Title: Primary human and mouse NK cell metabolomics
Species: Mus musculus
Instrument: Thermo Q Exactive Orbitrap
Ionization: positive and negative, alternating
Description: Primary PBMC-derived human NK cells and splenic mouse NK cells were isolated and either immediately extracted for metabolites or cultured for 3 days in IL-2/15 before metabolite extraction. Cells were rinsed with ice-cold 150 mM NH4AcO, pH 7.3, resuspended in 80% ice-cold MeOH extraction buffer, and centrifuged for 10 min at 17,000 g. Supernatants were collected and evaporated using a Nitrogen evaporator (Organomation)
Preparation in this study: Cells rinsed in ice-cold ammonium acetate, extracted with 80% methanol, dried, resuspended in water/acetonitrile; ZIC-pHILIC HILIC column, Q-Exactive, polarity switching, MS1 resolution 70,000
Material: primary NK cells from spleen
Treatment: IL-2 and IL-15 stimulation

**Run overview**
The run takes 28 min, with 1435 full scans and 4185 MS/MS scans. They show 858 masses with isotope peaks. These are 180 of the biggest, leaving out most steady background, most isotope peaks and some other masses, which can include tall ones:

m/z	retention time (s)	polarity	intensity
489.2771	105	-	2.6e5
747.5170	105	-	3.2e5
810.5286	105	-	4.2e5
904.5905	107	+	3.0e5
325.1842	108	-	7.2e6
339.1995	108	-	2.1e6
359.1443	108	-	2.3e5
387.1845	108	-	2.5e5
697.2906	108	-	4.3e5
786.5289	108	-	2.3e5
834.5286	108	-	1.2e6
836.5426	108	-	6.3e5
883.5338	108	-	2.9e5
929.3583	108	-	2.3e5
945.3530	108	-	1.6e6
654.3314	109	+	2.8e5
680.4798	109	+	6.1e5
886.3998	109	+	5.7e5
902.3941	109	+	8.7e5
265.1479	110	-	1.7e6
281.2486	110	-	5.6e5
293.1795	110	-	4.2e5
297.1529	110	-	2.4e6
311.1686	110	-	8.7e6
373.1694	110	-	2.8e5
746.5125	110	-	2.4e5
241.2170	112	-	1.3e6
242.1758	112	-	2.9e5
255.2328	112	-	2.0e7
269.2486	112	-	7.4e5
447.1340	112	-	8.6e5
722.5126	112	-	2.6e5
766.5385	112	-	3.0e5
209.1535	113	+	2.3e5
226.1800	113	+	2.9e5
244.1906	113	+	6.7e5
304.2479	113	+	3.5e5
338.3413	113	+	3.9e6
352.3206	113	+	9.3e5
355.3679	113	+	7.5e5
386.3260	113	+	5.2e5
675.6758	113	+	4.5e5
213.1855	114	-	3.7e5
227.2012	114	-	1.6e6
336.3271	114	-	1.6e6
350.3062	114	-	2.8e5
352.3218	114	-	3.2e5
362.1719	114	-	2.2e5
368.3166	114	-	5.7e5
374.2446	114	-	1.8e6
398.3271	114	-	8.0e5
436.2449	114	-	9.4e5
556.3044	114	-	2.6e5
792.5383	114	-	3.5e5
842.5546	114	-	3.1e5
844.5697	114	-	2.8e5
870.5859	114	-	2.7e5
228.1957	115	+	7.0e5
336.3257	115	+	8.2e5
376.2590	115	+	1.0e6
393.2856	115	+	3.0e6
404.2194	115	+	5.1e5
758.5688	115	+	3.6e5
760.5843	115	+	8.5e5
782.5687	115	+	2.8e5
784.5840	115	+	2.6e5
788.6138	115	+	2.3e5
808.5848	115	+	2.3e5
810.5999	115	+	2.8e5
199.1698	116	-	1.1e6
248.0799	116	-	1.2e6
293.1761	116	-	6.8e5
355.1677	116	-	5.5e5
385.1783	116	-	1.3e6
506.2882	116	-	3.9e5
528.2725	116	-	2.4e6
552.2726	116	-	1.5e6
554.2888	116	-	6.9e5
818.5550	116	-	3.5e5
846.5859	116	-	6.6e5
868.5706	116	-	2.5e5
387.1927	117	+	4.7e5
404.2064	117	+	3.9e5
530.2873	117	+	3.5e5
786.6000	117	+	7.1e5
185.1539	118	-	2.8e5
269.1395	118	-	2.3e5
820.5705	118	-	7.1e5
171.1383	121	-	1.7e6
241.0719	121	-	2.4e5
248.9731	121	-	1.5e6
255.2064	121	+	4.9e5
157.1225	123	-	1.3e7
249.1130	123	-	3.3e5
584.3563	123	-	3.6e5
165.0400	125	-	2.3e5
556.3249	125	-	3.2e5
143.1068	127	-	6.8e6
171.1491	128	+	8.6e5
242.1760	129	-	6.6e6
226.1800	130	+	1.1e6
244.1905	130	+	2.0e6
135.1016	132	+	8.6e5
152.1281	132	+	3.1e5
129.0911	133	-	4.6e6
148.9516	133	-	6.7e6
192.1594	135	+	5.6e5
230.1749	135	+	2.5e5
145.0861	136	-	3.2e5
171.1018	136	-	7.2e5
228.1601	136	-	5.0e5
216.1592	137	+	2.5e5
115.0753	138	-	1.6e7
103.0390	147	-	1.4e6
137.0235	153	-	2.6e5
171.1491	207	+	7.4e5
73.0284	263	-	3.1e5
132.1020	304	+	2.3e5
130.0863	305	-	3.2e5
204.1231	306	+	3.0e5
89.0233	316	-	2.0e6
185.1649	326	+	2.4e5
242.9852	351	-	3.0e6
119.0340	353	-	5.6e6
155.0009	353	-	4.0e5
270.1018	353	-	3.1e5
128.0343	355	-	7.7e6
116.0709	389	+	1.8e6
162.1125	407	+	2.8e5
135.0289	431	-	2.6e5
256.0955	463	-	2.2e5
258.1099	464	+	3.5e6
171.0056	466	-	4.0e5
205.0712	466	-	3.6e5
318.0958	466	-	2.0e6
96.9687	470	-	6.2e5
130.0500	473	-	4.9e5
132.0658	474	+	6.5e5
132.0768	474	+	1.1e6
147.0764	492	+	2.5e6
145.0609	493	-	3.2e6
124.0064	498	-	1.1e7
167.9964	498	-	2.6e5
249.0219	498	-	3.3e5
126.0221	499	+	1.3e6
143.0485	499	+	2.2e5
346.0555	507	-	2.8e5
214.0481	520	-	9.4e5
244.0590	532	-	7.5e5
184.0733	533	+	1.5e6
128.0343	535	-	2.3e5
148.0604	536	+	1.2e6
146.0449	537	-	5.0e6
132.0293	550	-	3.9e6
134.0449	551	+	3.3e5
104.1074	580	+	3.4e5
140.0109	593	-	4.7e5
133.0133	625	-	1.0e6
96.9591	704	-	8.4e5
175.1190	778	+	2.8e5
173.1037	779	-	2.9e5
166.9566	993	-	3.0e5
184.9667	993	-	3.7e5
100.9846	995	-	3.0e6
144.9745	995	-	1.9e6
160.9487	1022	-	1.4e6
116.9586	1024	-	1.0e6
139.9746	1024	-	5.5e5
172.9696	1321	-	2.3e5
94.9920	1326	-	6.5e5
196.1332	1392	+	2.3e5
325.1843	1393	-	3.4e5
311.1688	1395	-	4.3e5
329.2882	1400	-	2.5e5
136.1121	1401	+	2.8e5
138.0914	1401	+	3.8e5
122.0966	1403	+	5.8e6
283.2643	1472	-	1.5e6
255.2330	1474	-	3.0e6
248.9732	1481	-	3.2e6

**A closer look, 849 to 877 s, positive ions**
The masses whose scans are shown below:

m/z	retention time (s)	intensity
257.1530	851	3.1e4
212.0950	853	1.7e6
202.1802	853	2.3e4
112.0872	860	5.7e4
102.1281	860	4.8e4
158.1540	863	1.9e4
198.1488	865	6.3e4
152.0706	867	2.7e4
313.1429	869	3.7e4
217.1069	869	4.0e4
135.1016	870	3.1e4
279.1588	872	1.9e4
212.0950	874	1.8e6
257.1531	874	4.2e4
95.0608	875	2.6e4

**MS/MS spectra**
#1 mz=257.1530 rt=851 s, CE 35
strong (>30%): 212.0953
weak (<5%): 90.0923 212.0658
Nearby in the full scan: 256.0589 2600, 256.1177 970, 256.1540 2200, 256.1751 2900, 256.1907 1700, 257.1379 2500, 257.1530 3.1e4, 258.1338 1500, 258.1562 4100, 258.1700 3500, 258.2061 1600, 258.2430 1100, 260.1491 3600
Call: Tentative composition C12H21N2O4+. This ion alone may not settle the call. Some main peaks are unassigned, so the spectrum may be mixed.

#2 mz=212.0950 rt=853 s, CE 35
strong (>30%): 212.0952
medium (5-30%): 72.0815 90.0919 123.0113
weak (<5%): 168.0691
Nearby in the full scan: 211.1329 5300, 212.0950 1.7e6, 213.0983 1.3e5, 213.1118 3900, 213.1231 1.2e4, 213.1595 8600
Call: Ion formula C7H18NO4S+; adduct and structure open. Estimated probability 1.00.
Assigned peaks: 212.0952 C7H18NO4S+ precursor; 168.0691 C5H14NO3S+; 123.0113 C3H7O3S+; 90.0919 C4H12NO+; 72.0815 C4H10N+

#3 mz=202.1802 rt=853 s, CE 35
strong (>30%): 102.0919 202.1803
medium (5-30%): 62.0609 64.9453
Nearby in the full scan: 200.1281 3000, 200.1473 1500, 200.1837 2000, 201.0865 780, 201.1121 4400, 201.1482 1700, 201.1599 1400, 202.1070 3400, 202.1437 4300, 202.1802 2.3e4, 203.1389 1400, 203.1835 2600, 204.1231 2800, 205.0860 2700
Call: Ion formula C11H24NO2+; adduct and structure open. Estimated probability 1.00.
Assigned peaks: 202.1803 C11H24NO2+ precursor; 102.0919 C5H12NO+; 62.0609 C2H8NO+

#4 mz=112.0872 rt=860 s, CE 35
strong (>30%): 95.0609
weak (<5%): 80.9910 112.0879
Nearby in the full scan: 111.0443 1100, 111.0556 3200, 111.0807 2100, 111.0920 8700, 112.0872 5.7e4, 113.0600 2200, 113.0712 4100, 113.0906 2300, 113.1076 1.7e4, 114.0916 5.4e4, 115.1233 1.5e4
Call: Likely formula C5H9N3 ([M+H]+, ion C5H10N3+). Estimated probability 0.78.
Assigned peaks: 112.0879 C5H10N3+ precursor; 95.0609 C5H7N2+
Chance of each structure for C5H9N3 [M+H]+: Betazole, NCCc1ccn[nH]1, p=36%; other, p=64%

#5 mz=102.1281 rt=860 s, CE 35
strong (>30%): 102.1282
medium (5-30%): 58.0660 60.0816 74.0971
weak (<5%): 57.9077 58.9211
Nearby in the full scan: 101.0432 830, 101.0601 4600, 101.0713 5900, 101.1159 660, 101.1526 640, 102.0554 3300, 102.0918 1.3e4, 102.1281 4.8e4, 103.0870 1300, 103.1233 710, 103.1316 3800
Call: Ion formula C6H16N+; adduct and structure open. Estimated probability 1.00. Likely class: Organonitrogen compounds.
Assigned peaks: 102.1282 C6H16N+ precursor; 74.0971 C4H12N+; 60.0816 C3H10N+; 58.0660 C3H8N+

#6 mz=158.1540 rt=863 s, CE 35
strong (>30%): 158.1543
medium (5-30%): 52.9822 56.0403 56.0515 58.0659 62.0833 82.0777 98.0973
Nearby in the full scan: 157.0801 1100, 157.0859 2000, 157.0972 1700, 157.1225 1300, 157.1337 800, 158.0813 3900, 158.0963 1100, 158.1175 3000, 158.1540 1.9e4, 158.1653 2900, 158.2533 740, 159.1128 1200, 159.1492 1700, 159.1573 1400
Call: Tentative composition C9H20NO+. Estimated probability 0.72.
Assigned peaks: 158.1543 C9H20NO+ precursor; 98.0973 C6H12N+; 58.0659 C3H8N+; 56.0515 C3H6N+

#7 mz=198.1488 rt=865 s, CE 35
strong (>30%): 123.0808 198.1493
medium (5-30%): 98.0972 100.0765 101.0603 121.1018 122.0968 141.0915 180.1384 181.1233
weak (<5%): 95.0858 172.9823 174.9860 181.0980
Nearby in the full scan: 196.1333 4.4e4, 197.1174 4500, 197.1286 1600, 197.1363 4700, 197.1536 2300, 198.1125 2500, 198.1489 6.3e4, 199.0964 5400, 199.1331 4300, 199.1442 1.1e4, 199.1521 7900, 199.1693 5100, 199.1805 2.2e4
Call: Ion formula C11H20NO2+; adduct and structure open. Estimated probability 1.00.
Assigned peaks: 198.1493 C11H20NO2+ precursor; 181.1233 C11H17O2+; 180.1384 C11H18NO+; 141.0915 C8H13O2+; 123.0808 C8H11O+; 122.0968 C8H12N+; 121.1018 C9H13+; 101.0603 C5H9O2+; 100.0765 C5H10NO+; 98.0972 C6H12N+

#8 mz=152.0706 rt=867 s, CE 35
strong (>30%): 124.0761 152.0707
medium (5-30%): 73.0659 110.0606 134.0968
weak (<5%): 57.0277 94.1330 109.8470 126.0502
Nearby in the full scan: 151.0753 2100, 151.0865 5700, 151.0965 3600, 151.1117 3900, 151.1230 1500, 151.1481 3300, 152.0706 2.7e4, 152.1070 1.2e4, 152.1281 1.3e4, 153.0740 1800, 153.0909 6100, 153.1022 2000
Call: Ion formula C8H10NO2+; adduct and structure open. The spectrum may be mixed.

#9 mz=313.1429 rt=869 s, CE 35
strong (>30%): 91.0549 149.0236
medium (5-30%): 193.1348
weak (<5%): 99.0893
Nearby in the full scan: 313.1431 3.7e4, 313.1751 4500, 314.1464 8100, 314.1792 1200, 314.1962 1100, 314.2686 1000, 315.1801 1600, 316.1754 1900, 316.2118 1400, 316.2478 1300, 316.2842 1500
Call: Likely Benzyl butyl phthalate, CCCCOC(=O)c1ccccc1C(=O)OCc1ccccc1 or a close isomer (C19H20O4, [M+H]+). Estimated probability 0.86. Likely class: Benzene and substituted derivatives.
Assigned peaks: 149.0236 C8H5O3+; 91.0549 C7H7+

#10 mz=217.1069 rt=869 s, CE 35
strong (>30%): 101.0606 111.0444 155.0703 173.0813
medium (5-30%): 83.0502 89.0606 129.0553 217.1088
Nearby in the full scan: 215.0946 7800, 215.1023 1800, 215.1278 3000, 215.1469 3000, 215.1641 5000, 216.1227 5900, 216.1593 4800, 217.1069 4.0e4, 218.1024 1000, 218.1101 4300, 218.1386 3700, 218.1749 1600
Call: [M+H]+ of C10H16O5; a weak lead is Lactone G (AA-DEG), O=C1CCCCC(=O)OCCOCCO1 or something close to it. Estimated probability 0.62.
Assigned peaks: 217.1088 C10H17O5+ precursor; 173.0813 C8H13O4+; 155.0703 C8H11O3+; 129.0553 C6H9O3+; 111.0444 C6H7O2+; 101.0606 C5H9O2+; 89.0606 C4H9O2+; 83.0502 C5H7O+
Chance of each structure for C10H16O5 [M+H]+: Lactone G (AA-DEG), O=C1CCCCC(=O)OCCOCCO1, p=31%; other, p=69%

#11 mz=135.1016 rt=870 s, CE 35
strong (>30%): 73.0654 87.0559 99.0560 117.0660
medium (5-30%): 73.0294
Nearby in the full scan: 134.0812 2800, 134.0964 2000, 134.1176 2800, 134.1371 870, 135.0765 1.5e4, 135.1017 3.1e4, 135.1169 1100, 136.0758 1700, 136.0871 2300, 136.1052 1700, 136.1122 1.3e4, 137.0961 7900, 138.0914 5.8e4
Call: Ion formula C6H15O3+; adduct and structure open. Some main peaks are unassigned, so the spectrum may be mixed.

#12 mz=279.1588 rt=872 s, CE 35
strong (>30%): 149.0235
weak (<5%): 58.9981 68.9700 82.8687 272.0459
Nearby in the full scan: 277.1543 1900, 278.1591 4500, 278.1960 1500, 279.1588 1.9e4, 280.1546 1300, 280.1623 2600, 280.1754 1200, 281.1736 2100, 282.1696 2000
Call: Ion formula C16H23O4+; adduct and structure open. Estimated probability 0.92. Likely class: Benzene and substituted derivatives.
Assigned peaks: 149.0235 C8H5O3+

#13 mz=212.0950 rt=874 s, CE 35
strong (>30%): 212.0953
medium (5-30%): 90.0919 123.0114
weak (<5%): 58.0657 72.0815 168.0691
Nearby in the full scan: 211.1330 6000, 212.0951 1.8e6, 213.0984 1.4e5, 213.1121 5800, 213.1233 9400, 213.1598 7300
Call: Ion formula C7H18NO4S+; adduct and structure open. Estimated probability 1.00. Likely class: Organic sulfonic acids and derivatives.
Assigned peaks: 212.0953 C7H18NO4S+ precursor; 168.0691 C5H14NO3S+; 123.0114 C3H7O3S+; 90.0919 C4H12NO+; 72.0815 C4H10N+; 58.0657 C3H8N+

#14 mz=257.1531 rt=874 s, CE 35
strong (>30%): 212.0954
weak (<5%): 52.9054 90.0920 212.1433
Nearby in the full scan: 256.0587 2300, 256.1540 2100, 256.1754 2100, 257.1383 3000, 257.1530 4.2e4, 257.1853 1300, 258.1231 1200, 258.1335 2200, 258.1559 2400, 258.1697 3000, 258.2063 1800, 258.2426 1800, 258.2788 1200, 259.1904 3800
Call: Tentative composition C12H21N2O4+. This ion alone may not settle the call. Some main peaks are unassigned, so the spectrum may be mixed.

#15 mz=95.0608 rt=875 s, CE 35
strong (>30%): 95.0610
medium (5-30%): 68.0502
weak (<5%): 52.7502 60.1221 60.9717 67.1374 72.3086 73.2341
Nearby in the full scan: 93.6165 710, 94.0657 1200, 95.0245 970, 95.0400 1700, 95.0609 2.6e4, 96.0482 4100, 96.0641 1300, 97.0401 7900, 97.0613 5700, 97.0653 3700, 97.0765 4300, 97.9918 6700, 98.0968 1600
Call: Likely formula C5H6N2 ([M+H]+, ion C5H7N2+). This scan alone may not settle the call. Estimated probability 0.80.
Assigned peaks: 95.0610 C5H7N2+ precursor; 68.0502 C4H6N+
Chance of each structure for C5H6N2 [M+H]+: 1-Vinylimidazole, C=Cn1ccnc1, p=10%; 3-Pyridinamine, Nc1cccnc1, p=3%; other, p=87%

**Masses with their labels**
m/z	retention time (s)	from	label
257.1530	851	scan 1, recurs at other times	tentatively C12H21N2O4+ (the spectrum may be mixed) (perhaps background, or a peak's tail)
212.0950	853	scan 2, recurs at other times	C7H18NO4S+ (perhaps background, or a peak's tail)
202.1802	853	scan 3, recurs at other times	C11H24NO2+ (perhaps background, or a peak's tail)
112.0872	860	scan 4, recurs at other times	probably C5H9N3 [M+H]+ (perhaps background, or a peak's tail)
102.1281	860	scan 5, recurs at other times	C6H16N+ (perhaps background, or a peak's tail)
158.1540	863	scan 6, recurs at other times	tentatively C9H20NO+ (perhaps background, or a peak's tail)
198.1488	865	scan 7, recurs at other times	C11H20NO2+ (perhaps background, or a peak's tail)
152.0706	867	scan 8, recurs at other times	probably C8H10NO2+ (the spectrum may be mixed) (perhaps background, or a peak's tail)
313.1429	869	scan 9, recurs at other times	likely Benzyl butyl phthalate or an isomer, C19H20O4 [M+H]+, usually a lab contaminant (perhaps background, or a peak's tail)
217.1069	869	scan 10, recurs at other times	tentatively Lactone G (AA-DEG) or an isomer, C10H16O5 [M+H]+, usually a lab contaminant (perhaps background, or a peak's tail)
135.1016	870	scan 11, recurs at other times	probably C6H15O3+ (the spectrum may be mixed) (perhaps background, or a peak's tail)
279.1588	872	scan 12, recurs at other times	C16H23O4+ (perhaps background, or a peak's tail)
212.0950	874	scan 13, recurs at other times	C7H18NO4S+ (perhaps background, or a peak's tail)
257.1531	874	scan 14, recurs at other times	tentatively C12H21N2O4+ (the spectrum may be mixed) (perhaps background, or a peak's tail)
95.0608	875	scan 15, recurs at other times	probably C5H6N2 [M+H]+ (perhaps background, or a peak's tail)